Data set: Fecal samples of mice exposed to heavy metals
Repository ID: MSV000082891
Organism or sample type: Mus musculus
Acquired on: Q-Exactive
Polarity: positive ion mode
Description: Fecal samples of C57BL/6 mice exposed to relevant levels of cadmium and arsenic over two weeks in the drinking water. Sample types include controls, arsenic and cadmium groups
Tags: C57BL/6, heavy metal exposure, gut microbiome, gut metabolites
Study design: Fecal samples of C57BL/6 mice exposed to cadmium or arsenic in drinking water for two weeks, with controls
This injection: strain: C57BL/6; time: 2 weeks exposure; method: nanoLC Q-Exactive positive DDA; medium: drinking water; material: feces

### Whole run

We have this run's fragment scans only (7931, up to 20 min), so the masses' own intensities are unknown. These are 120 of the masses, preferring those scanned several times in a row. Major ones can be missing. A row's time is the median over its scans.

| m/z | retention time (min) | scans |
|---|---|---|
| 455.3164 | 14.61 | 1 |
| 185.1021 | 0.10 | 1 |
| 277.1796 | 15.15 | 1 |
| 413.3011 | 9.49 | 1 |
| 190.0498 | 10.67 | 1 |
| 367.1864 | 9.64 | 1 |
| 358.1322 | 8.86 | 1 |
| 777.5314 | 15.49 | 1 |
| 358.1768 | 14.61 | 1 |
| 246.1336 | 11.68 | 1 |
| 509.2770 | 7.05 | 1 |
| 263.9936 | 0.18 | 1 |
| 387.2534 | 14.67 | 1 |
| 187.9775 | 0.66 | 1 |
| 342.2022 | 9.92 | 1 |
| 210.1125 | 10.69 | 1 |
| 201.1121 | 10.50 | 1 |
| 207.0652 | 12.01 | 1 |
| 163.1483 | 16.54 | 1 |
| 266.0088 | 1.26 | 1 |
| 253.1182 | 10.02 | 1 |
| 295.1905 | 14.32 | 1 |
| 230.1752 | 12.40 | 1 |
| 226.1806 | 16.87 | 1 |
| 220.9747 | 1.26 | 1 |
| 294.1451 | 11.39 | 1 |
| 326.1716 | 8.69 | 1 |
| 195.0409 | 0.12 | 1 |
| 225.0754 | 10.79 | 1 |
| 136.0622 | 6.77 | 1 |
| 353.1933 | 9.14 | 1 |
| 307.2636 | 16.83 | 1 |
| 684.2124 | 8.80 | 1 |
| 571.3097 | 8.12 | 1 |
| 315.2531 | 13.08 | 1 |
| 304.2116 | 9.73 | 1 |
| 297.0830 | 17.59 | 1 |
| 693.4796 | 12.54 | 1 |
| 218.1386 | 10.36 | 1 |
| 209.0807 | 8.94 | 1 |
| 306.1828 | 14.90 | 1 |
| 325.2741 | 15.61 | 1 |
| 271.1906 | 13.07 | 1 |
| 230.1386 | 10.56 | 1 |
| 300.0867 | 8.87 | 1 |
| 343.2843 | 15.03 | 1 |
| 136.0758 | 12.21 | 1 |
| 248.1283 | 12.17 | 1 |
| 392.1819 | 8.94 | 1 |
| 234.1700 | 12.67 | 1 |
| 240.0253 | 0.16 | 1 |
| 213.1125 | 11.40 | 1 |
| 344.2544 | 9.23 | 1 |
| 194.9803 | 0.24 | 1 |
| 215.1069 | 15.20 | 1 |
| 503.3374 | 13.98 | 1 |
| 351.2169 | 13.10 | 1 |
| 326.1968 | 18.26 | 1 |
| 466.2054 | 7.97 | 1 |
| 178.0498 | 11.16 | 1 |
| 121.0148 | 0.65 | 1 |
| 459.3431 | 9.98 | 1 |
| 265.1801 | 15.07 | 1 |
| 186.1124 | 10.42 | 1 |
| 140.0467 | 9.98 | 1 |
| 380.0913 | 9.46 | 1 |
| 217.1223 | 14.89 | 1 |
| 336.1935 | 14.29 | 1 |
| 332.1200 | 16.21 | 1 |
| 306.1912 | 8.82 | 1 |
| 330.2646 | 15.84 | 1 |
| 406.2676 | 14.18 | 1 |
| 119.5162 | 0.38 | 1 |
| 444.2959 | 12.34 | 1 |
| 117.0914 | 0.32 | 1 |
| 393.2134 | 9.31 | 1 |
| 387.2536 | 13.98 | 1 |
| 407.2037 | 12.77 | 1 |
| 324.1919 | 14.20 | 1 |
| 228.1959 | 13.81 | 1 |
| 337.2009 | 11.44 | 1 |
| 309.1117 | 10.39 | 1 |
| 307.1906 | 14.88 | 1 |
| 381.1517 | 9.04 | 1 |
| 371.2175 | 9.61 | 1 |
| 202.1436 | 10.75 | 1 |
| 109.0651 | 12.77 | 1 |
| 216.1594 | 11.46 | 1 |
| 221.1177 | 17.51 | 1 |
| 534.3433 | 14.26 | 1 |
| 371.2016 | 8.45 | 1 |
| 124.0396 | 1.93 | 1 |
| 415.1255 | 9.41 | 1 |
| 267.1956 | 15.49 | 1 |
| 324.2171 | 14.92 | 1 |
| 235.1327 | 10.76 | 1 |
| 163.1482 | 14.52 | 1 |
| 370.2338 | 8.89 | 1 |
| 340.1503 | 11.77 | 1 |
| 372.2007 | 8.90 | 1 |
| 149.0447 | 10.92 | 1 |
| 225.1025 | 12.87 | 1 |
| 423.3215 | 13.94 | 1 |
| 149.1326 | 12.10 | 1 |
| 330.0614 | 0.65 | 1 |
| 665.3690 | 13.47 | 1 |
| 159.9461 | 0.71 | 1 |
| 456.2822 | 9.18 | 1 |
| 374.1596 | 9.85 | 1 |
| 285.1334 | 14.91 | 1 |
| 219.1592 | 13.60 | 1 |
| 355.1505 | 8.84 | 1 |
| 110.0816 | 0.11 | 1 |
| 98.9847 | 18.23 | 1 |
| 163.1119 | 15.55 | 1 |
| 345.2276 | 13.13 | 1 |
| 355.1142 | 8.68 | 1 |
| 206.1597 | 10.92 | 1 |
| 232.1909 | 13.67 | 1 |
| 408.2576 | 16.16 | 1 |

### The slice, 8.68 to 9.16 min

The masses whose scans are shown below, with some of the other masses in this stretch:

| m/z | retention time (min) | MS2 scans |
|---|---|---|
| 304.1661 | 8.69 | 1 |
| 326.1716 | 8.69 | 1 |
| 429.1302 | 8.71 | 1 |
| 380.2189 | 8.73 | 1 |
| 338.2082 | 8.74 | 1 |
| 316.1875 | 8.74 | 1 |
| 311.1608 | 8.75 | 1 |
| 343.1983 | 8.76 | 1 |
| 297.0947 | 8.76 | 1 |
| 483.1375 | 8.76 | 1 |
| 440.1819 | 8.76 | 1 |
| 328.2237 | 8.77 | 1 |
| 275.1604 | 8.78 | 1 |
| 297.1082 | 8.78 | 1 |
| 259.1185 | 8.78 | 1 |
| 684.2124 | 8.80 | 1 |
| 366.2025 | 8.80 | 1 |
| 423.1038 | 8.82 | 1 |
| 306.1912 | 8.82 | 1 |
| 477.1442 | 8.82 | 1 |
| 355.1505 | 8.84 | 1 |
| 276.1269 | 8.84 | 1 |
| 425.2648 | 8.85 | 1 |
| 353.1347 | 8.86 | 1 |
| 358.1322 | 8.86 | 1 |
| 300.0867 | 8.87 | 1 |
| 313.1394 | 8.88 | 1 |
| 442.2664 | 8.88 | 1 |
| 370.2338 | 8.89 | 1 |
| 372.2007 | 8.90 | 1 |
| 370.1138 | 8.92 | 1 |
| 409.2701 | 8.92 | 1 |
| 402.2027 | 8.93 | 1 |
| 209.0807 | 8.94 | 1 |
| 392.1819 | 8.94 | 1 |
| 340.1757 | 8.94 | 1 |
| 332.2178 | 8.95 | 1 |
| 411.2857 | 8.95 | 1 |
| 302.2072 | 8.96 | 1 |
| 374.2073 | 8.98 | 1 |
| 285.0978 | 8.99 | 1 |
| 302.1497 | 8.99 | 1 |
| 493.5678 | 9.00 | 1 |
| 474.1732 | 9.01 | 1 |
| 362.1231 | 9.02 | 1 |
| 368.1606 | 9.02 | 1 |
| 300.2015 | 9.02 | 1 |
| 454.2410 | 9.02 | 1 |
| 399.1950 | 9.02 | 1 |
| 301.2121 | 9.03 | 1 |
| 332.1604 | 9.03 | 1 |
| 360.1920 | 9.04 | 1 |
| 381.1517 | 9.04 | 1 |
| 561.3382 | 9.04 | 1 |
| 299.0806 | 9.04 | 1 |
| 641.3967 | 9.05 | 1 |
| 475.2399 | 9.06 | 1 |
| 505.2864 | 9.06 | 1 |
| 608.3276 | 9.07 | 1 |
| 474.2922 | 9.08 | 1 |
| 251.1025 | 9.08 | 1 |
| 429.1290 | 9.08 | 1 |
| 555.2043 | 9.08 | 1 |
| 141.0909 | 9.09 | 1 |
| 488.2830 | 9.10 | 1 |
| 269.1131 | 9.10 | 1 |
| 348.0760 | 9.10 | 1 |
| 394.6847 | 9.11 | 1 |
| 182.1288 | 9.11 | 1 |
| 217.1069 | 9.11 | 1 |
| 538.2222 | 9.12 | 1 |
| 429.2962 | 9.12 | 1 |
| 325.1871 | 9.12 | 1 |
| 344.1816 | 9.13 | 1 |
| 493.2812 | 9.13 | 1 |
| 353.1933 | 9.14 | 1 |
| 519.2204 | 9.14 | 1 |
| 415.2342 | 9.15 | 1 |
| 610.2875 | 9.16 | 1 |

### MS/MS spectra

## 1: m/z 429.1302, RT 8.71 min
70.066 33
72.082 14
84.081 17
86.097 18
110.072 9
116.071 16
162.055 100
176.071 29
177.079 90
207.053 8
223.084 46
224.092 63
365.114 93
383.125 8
Losses from the precursor: CH2O2 + H2O to 365.114. Ranked ion formulas (unconfirmed): C21H21N2O8+ 0.90. If right, neutral C21H20N2O8, [M+H]+. Assuming C21H21N2O8+: fragment formulas: 383.125 C20H19N2O6+, 365.114 C20H17N2O5+, 224.092 C11H14NO4+, 176.071 C10H10NO2+, 162.055 C9H8NO2+, 116.071 C5H10NO2+, 86.097 C5H12N+, 84.081 C5H10N+, 72.082 C4H10N+, 70.066 C4H8N+. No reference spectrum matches.

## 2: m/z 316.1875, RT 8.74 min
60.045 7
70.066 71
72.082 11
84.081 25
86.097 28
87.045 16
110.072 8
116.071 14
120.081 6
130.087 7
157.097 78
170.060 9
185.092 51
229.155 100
Ion C14H26N3O5+, likely [M+H]+ of C14H25N3O5; structure open.
Structure candidates for C14H25N3O5 [M+H]+, most likely first: Ser-Pro-Ile, CCC(C)C(NC(=O)C1CCCN1C(=O)C(N)CO)C(=O)O 0.55; Ser-Pro-Leu, CC(C)CC(NC(=O)C1CCCN1C(=O)C(N)CO)C(=O)O 0.10; other 0.35
Annotated peaks: m/z 60.045 C2H6NO+; m/z 70.066 C4H8N+; m/z 72.082 C4H10N+; m/z 84.081 C5H10N+; m/z 86.097 C5H12N+; m/z 87.045 C4H7O2+; m/z 110.072 C5H8N3+; m/z 116.071 C5H10NO2+; m/z 120.081 C8H10N+; m/z 130.087 C6H12NO2+; m/z 157.097 C7H13N2O2+; m/z 170.060 C11H8NO+; m/z 185.092 C8H13N2O3+; m/z 229.155 C11H21N2O3+ (C3H5NO2 lost)

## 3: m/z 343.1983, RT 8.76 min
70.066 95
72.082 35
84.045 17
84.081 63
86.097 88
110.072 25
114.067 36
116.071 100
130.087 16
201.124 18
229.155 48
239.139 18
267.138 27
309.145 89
Ion C15H27N4O5+, likely [M+H]+ of C15H26N4O5; structure open.
Annotated peaks: m/z 70.066 C4H8N+; m/z 72.082 C4H10N+; m/z 84.045 C4H6NO+; m/z 84.081 C5H10N+; m/z 86.097 C5H12N+; m/z 110.072 C5H8N3+; m/z 114.067 C4H8N3O+; m/z 116.071 C5H10NO2+; m/z 130.087 C6H12NO2+; m/z 201.124 C9H17N2O3+; m/z 229.155 C11H21N2O3+; m/z 239.139 C12H19N2O3+

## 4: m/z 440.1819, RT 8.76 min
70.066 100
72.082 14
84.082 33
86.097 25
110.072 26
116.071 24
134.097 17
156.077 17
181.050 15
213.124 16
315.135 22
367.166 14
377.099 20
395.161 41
Tentative composition C23H26N3O6+.
Structure candidates for C23H25N3O6 [M+H]+, most likely first: NC1Cc2ccc(O)c(c2)Oc2ccc(cc2)CC(C(=O)O)NC(=O)C2CCCN2C1=O (in silico) 0.09; NC1Cc2ccc(O)c(c2)Oc2cccc(c2)CC(C(=O)O)NC(=O)C2CCCN2C1=O (in silico) 0.05; other 0.86
Annotated peaks: m/z 70.066 C4H8N+; m/z 72.082 C4H10N+; m/z 84.082 C5H10N+; m/z 86.097 C5H12N+; m/z 110.072 C5H8N3+; m/z 116.071 C5H10NO2+; m/z 134.097 C9H12N+; m/z 156.077 C6H10N3O2+; m/z 181.050 C9H9O4+; m/z 213.124 C10H17N2O3+; m/z 315.135 C17H19N2O4+; m/z 367.166 C21H23N2O4+ (C2H3NO2 lost); m/z 395.161 C22H23N2O5+ (CH3NO lost)

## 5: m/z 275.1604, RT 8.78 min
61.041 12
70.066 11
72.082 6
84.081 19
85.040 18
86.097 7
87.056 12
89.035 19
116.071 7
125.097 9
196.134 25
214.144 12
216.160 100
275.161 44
Tentative composition C12H23N2O5+.
Annotated peaks: m/z 70.066 C4H8N+; m/z 72.082 C4H10N+; m/z 84.081 C5H10N+; m/z 85.040 C3H5N2O+; m/z 86.097 C5H12N+; m/z 87.056 C3H7N2O+; m/z 89.035 C2H5N2O2+; m/z 116.071 C5H10NO2+; m/z 125.097 C8H13O+; m/z 196.134 C11H18NO2+ (CH5NO3 lost); m/z 214.144 C11H20NO3+ (CH3NO2 lost); m/z 216.160 C11H22NO3+ (CHNO2 lost); m/z 275.161 C12H23N2O5+ (precursor)

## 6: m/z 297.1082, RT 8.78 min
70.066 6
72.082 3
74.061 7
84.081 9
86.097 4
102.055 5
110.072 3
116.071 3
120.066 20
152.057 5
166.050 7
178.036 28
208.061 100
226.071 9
Ion C13H17N2O6+, likely [M+H]+ of C13H16N2O6; structure open.
Annotated peaks: m/z 70.066 C4H8N+; m/z 74.061 C3H8NO+; m/z 84.081 C5H10N+; m/z 102.055 C4H8NO2+; m/z 120.066 C4H10NO3+; m/z 166.050 C8H8NO3+; m/z 178.036 C5H8NO6+; m/z 208.061 C10H10NO4+ (C3H7NO2 lost); m/z 226.071 C10H12NO5+ (C3H5NO lost)

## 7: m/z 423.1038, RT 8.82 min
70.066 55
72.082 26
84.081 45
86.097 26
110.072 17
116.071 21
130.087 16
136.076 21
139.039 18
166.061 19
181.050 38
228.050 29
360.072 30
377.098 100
Formula only (level 4): ion C18H19N2O10+; adduct uncertain.
Annotated peaks: m/z 70.066 C4H8N+; m/z 72.082 C4H10N+; m/z 84.081 C5H10N+; m/z 86.097 C5H12N+; m/z 116.071 C5H10NO2+; m/z 130.087 C6H12NO2+; m/z 136.076 C8H10NO+; m/z 139.039 C7H7O3+; m/z 181.050 C9H9O4+; m/z 228.050 C9H10NO6+; m/z 360.072 C17H14NO8+ (CH5NO2 lost); m/z 377.098 C17H17N2O8+ (CH2O2 lost)

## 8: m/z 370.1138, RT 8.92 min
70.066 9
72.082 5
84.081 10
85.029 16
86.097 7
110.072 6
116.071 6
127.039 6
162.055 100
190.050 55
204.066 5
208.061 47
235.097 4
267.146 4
Ion C16H20NO9+, likely [M+H]+ of C16H19NO9; structure open.
Structure candidates for C16H19NO9 [M+H]+, most likely first: 7-hydroxy-2-oxindole-3-acetic acid beta-glucoside, O=C(O)CC1C(=O)Nc2c(OC3OC(CO)C(O)C(O)C3O)cccc21 0.19; other 0.81
Annotated peaks: m/z 70.066 C4H8N+; m/z 72.082 C4H10N+; m/z 84.081 C5H10N+; m/z 85.029 C4H5O2+; m/z 86.097 C5H12N+; m/z 116.071 C5H10NO2+; m/z 127.039 C6H7O3+; m/z 162.055 C9H8NO2+; m/z 190.050 C10H8NO3+; m/z 204.066 C11H10NO3+; m/z 208.061 C10H10NO4+; m/z 235.097 C13H15O4+

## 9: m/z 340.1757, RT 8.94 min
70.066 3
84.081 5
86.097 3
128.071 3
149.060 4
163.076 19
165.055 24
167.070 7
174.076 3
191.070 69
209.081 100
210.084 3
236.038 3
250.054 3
Composition C17H26NO6+; not identified further.
Annotated peaks: m/z 84.081 C5H10N+; m/z 149.060 C9H9O2+; m/z 163.076 C10H11O2+; m/z 165.055 C9H9O3+; m/z 167.070 C9H11O3+; m/z 191.070 C11H11O3+; m/z 209.081 C11H13O4+

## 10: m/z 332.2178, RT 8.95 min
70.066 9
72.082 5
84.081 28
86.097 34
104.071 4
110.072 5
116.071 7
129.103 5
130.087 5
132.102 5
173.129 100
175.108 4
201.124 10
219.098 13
Ion C15H30N3O5+, likely [M+H]+ of C15H29N3O5; structure open.
Annotated peaks: m/z 70.066 C4H8N+; m/z 72.082 C4H10N+; m/z 84.081 C5H10N+; m/z 86.097 C5H12N+; m/z 110.072 C5H8N3+; m/z 116.071 C5H10NO2+; m/z 129.103 C6H13N2O+; m/z 130.087 C6H12NO2+; m/z 132.102 C6H14NO2+; m/z 173.129 C8H17N2O2+; m/z 201.124 C9H17N2O3+; m/z 219.098 C8H15N2O5+

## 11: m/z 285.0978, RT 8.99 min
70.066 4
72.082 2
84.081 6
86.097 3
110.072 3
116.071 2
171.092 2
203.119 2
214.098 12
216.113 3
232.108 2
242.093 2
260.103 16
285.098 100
Losses from the precursor: HNCO to 242.093. Fragments with one fitting formula: 171.092 C11H11N2+, 116.071 C5H10NO2+, 110.072 C5H8N3+, 84.081 C5H10N+, 72.082 C4H10N+, 70.066 C4H8N+. No confident formula. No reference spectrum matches.

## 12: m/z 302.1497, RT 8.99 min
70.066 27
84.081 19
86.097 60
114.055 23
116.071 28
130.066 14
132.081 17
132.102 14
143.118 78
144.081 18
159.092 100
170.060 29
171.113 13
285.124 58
Composition C16H20N3O3+; not identified further. Class: Carboxylic acids and derivatives.
Annotated peaks: m/z 70.066 C4H8N+; m/z 84.081 C5H10N+; m/z 86.097 C5H12N+; m/z 114.055 C5H8NO2+; m/z 116.071 C5H10NO2+; m/z 130.066 C9H8N+; m/z 132.081 C9H10N+; m/z 132.102 C6H14NO2+; m/z 143.118 C7H15N2O+; m/z 144.081 C10H10N+; m/z 159.092 C10H11N2+; m/z 170.060 C11H8NO+; m/z 171.113 C8H15N2O2+; m/z 285.124 C16H17N2O3+ (NH3 lost)

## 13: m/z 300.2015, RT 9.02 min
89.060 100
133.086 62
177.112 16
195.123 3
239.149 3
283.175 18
[M+NH4]+ of C12H26O7: Hexaethylene glycol, OCCOCCOCCOCCOCCOCCO, or an isomer much like it. Class: Organooxygen compounds.
Structure candidates for C12H26O7 [M+NH4]+, most likely first: Hexaethylene glycol, OCCOCCOCCOCCOCCOCCO 0.47; other 0.53
Annotated peaks: m/z 89.060 C4H9O2+; m/z 133.086 C6H13O3+; m/z 283.175 C12H27O7+ (NH3 lost)

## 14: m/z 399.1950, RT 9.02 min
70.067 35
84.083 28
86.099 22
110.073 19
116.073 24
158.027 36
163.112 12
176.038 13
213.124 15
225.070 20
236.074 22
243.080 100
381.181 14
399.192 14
No confident formula. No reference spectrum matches.

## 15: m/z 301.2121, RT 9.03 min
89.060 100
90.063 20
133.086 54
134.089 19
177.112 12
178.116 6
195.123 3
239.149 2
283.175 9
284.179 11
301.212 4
Ion C15H29N2O4+, likely [M+H]+ of C15H28N2O4; structure open.

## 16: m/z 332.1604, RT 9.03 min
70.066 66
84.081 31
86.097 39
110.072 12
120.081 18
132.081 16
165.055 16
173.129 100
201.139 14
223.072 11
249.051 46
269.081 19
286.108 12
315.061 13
Tentative composition C17H22N3O4+.
Annotated peaks: m/z 70.066 C4H8N+; m/z 84.081 C5H10N+; m/z 86.097 C5H12N+; m/z 110.072 C5H8N3+; m/z 120.081 C8H10N+; m/z 132.081 C9H10N+; m/z 165.055 C9H9O3+; m/z 173.129 C8H17N2O2+; m/z 201.139 C13H17N2+; m/z 223.072 C10H11N2O4+; m/z 286.108 C16H16NO4+ (CH6N2 lost)

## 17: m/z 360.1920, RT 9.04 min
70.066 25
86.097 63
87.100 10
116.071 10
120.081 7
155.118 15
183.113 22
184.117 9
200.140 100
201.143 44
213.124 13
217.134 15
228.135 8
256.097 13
[M+H]+ of C19H25N3O4; a weak lead is Pro-Phe-Pro, O=C(NC(Cc1ccccc1)C(=O)N1CCCC1C(=O)O)C1CCCN1 or something close to it.
Annotated peaks: m/z 70.066 C4H8N+; m/z 86.097 C5H12N+; m/z 116.071 C5H10NO2+; m/z 120.081 C8H10N+; m/z 155.118 C8H15N2O+; m/z 183.113 C9H15N2O2+; m/z 200.140 C9H18N3O2+; m/z 213.124 C10H17N2O3+; m/z 217.134 C13H17N2O+; m/z 228.135 C10H18N3O3+; m/z 256.097 C15H14NO3+

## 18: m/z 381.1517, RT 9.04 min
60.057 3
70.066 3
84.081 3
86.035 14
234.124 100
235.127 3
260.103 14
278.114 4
No confident formula. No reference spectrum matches.

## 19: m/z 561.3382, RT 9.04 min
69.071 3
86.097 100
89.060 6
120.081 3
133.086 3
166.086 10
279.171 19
Fragments with one fitting formula: 89.060 C4H9O2+, 86.097 C5H12N+. Ranked ion formulas (unconfirmed): C27H49N2O10+ 0.31. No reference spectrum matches.

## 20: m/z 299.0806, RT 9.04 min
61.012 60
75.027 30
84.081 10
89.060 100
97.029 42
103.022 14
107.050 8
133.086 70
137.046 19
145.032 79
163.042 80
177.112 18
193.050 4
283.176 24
[M+H]+ of C11H14N4O4S; best candidate, uncertain: 5'-Methylthioinosine, CSCC1OC(n2cnc3c(=O)[nH]cnc32)C(O)C1O.
Structure candidates for C11H14N4O4S [M+H]+, most likely first: 5'-Methylthioinosine, CSCC1OC(n2cnc3c(=O)[nH]cnc32)C(O)C1O 0.52; CSC1OC(Cn2cnc3c(=O)[nH]cnc32)C(O)C1O 0.05; other 0.43
Annotated peaks: m/z 61.012 C2H5S+; m/z 75.027 C3H7S+; m/z 84.081 C5H10N+; m/z 89.060 C4H9O2+; m/z 97.029 C5H5O2+; m/z 103.022 C4H7OS+; m/z 107.050 C7H7O+; m/z 137.046 C5H5N4O+; m/z 145.032 C6H9O2S+; m/z 163.042 C6H11O3S+

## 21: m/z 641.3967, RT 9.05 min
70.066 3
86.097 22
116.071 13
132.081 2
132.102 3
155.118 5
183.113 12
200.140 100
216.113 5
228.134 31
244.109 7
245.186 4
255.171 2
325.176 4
Fragments with one fitting formula: 116.071 C5H10NO2+, 86.097 C5H12N+. No confident formula. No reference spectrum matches.

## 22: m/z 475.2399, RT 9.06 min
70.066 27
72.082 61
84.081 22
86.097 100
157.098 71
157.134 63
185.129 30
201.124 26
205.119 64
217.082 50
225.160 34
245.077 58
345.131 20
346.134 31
Ion C20H35N4O9+, likely [M+H]+ of C20H34N4O9; structure open. This scan alone may not settle the call.
Annotated peaks: m/z 70.066 C4H8N+; m/z 72.082 C4H10N+; m/z 84.081 C5H10N+; m/z 86.097 C5H12N+; m/z 157.098 C7H13N2O2+; m/z 157.134 C8H17N2O+; m/z 185.129 C9H17N2O2+; m/z 201.124 C9H17N2O3+; m/z 205.119 C8H17N2O4+; m/z 217.082 C8H13N2O5+; m/z 225.160 C12H21N2O2+; m/z 245.077 C9H13N2O6+; m/z 345.131 C14H21N2O8+

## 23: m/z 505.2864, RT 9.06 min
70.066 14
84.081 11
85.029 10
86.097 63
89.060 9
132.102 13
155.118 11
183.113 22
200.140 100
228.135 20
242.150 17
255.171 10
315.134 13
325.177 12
Fragments with one fitting formula: 89.060 C4H9O2+, 86.097 C5H12N+, 85.029 C4H5O2+, 84.081 C5H10N+, 70.066 C4H8N+. Ranked ion formulas (unconfirmed): C22H41N4O9+ 0.09. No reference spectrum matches.

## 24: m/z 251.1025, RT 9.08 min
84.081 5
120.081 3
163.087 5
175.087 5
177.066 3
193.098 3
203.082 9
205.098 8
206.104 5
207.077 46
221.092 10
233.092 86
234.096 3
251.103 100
Composition C12H15N2O4+; not identified further.
Annotated peaks: m/z 84.081 C5H10N+; m/z 163.087 C9H11N2O+ (C3H4O3 lost); m/z 175.087 C10H11N2O+ (C2H4O3 lost); m/z 203.082 C11H11N2O2+ (CH4O2 lost); m/z 205.098 C11H13N2O2+ (CH2O2 lost); m/z 207.077 C10H11N2O3+ (C2H4O lost); m/z 221.092 C11H13N2O3+ (CH2O lost); m/z 233.092 C12H13N2O3+ (H2O lost); m/z 251.103 C12H15N2O4+ (precursor)

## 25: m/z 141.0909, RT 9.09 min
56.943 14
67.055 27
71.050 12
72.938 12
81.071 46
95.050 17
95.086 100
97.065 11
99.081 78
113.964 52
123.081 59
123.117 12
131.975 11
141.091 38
Ion C8H13O2+, likely [M+H]+ of C8H12O2; structure open.
Annotated peaks: m/z 67.055 C5H7+ (C3H6O2 lost); m/z 71.050 C4H7O+ (C4H6O lost); m/z 81.071 C6H9+ (C2H4O2 lost); m/z 95.050 C6H7O+ (C2H6O lost); m/z 95.086 C7H11+ (CH2O2 lost); m/z 97.065 C6H9O+ (C2H4O lost); m/z 99.081 C6H11O+ (C2H2O lost); m/z 123.081 C8H11O+ (H2O lost); m/z 141.091 C8H13O2+ (precursor)

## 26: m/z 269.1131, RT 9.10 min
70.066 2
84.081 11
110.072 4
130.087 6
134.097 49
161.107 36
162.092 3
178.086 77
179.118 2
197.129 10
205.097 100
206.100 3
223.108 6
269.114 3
Composition C12H17N2O5+; not identified further. Class: Carboxylic acids and derivatives.
Annotated peaks: m/z 84.081 C5H10N+; m/z 130.087 C6H12NO2+; m/z 134.097 C9H12N+; m/z 161.107 C10H13N2+; m/z 178.086 C10H12NO2+ (C2H5NO3 lost); m/z 197.129 C10H17N2O2+ (C2O3 lost); m/z 205.097 C11H13N2O2+ (CH2O2 + H2O lost); m/z 223.108 C11H15N2O3+ (CH2O2 lost); m/z 269.114 C12H17N2O5+ (precursor)

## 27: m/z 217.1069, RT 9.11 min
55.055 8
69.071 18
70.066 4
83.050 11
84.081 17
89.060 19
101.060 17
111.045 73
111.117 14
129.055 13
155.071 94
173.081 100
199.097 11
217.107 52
Precursor ion composition C10H17O5+; no structure assigned.
Annotated peaks: m/z 55.055 C4H7+; m/z 69.071 C5H9+; m/z 83.050 C5H7O+; m/z 89.060 C4H9O2+; m/z 101.060 C5H9O2+; m/z 111.045 C6H7O2+; m/z 111.117 C8H15+; m/z 129.055 C6H9O3+ (C4H8O2 lost); m/z 155.071 C8H11O3+ (C2H6O2 lost); m/z 173.081 C8H13O4+ (C2H4O lost); m/z 199.097 C10H15O4+ (H2O lost); m/z 217.107 C10H17O5+ (precursor)

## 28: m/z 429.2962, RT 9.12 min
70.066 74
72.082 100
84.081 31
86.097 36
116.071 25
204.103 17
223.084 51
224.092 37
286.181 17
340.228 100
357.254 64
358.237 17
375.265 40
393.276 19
Ion C22H41N2O6+, likely [M+H]+ of C22H40N2O6; structure open.
Annotated peaks: m/z 70.066 C4H8N+; m/z 72.082 C4H10N+; m/z 84.081 C5H10N+; m/z 86.097 C5H12N+; m/z 116.071 C5H10NO2+; m/z 204.103 C12H14NO2+; m/z 223.084 C11H13NO4+•; m/z 224.092 C11H14NO4+; m/z 340.228 C22H30NO2+; m/z 357.254 C22H33N2O2+; m/z 375.265 C22H35N2O3+ (3 H2O lost); m/z 393.276 C22H37N2O4+ (2 H2O lost)

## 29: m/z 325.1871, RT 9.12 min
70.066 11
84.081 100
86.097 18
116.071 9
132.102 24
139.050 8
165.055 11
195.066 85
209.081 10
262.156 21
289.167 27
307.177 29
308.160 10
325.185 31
Ion C15H25N4O4+, likely [M+H]+ of C15H24N4O4; structure open. Class: Carboxylic acids and derivatives.
Structure candidates for C15H24N4O4 [M+H]+, most likely first: CC(C)Cc1cc(C(=O)NC(CCCCN)C(=O)O)nc(=O)[nH]1 (in silico) 0.11; other 0.89
Annotated peaks: m/z 70.066 C4H8N+; m/z 84.081 C5H10N+; m/z 86.097 C5H12N+; m/z 116.071 C5H10NO2+; m/z 132.102 C6H14NO2+; m/z 139.050 C6H7N2O2+; m/z 165.055 C9H9O3+; m/z 195.066 C10H11O4+; m/z 209.081 C11H13O4+; m/z 262.156 C14H20N3O2+ (CH5NO2 lost); m/z 289.167 C15H21N4O2+ (2 H2O lost); m/z 307.177 C15H23N4O3+ (H2O lost); m/z 308.160 C15H22N3O4+ (NH3 lost); m/z 325.185 C15H25N4O4+ (precursor)

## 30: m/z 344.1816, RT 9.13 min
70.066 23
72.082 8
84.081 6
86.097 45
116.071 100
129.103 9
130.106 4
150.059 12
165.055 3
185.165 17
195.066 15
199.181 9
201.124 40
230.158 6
Ion C15H26N3O6+, likely [M+H]+ of C15H25N3O6; structure open.
Structure candidates for C15H25N3O6 [M+H]+, most likely first: Asp-Ile-Pro, CCC(C)C(NC(=O)C(N)CC(=O)O)C(=O)N1CCCC1C(=O)O 0.11; other 0.89
Annotated peaks: m/z 70.066 C4H8N+; m/z 72.082 C4H10N+; m/z 84.081 C5H10N+; m/z 86.097 C5H12N+; m/z 116.071 C5H10NO2+; m/z 129.103 C6H13N2O+; m/z 185.165 C10H21N2O+; m/z 195.066 C10H11O4+; m/z 199.181 C11H23N2O+; m/z 201.124 C9H17N2O3+

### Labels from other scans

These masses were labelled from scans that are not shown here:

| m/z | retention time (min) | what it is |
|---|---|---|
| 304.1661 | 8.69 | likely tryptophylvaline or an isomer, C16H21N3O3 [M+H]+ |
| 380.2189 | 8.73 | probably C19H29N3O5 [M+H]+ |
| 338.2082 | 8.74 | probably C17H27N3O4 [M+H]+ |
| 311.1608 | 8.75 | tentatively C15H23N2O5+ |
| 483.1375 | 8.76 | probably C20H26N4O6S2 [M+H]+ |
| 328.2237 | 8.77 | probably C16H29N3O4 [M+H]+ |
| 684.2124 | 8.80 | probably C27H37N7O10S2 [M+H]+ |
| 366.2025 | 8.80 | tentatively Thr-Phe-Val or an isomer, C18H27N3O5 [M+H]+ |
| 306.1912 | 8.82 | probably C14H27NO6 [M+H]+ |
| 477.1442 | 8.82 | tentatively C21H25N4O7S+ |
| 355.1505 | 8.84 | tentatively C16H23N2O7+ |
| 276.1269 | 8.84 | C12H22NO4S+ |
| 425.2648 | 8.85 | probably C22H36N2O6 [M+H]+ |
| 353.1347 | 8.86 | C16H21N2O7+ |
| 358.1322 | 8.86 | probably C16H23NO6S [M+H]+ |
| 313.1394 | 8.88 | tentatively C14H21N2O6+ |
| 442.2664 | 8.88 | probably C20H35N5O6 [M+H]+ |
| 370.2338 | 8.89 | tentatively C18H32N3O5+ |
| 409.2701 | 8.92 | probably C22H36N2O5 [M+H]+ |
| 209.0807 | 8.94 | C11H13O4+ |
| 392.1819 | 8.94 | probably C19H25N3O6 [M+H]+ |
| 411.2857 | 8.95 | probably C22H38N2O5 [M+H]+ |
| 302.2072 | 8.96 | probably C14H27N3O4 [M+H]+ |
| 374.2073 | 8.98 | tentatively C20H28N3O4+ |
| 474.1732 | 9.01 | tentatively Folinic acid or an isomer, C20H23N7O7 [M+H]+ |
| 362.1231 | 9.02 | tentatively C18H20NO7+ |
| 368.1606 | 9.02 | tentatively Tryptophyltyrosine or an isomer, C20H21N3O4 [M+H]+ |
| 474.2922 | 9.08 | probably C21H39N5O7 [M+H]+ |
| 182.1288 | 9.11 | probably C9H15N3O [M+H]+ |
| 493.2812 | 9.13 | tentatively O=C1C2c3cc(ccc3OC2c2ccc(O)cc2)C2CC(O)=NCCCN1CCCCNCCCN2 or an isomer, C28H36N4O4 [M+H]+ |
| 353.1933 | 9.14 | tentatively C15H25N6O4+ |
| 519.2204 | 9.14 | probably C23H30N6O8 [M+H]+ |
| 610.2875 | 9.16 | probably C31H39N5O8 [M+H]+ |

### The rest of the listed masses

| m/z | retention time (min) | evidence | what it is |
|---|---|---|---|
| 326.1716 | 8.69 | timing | probably [M+H-NH3]+ of the molecule that gives 343.1983 (C15H26N4O5) |
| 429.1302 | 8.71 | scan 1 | not assigned |
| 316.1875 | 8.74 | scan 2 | probably C14H25N3O5 [M+H]+ |
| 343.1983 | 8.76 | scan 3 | probably C15H26N4O5 [M+H]+ |
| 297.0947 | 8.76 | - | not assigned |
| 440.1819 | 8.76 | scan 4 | tentatively C23H26N3O6+ |
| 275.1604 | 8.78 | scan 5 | tentatively C12H23N2O5+ |
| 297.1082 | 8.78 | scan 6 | probably C13H16N2O6 [M+H]+ |
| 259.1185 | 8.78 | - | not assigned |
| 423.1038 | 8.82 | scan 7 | C18H19N2O10+ |
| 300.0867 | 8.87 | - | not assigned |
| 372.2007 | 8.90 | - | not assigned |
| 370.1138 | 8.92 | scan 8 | probably C16H19NO9 [M+H]+ |
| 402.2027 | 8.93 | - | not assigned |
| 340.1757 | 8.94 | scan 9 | C17H26NO6+ |
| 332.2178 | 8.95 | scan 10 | probably C15H29N3O5 [M+H]+ |
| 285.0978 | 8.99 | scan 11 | not assigned |
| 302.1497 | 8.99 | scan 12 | C16H20N3O3+ |
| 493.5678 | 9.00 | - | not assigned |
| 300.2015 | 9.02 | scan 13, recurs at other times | Hexaethylene glycol or an isomer, C12H26O7 [M+NH4]+, usually a lab contaminant (perhaps background, or a peak's tail) |
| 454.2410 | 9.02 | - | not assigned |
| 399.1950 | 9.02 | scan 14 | not assigned |
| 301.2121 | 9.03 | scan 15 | probably C15H28N2O4 [M+H]+ |
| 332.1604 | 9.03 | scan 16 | tentatively C17H22N3O4+ |
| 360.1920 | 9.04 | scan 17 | tentatively Pro-Phe-Pro or an isomer, C19H25N3O4 [M+H]+ |
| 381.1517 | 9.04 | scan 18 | not assigned |
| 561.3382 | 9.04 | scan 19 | not assigned |
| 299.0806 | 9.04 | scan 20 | tentatively 5'-Methylthioinosine, C11H14N4O4S [M+H]+ |
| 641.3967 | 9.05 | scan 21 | not assigned |
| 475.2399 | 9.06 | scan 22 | probably C20H34N4O9 [M+H]+ |
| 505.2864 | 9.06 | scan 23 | not assigned |
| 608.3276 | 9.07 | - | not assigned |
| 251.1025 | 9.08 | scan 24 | C12H15N2O4+ |
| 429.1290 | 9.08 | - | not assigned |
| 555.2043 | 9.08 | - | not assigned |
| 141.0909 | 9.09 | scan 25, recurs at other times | probably C8H12O2 [M+H]+ (perhaps background, or a peak's tail) |
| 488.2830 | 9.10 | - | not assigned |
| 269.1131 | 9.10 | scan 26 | C12H17N2O5+ |
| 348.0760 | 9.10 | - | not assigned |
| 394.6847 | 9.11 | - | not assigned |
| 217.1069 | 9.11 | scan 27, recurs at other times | C10H17O5+ (perhaps background, or a peak's tail) |
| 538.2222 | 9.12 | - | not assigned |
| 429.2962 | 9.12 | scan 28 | probably C22H40N2O6 [M+H]+ |
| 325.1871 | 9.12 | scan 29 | probably C15H24N4O4 [M+H]+ |
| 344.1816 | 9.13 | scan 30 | probably C15H25N3O6 [M+H]+ |
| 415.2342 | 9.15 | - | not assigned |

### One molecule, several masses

- At 8.76 min, 2 masses probably come from one molecule, C15H26N4O5: 343.1983 [M+H]+ and 326.1716 [M+H-NH3]+.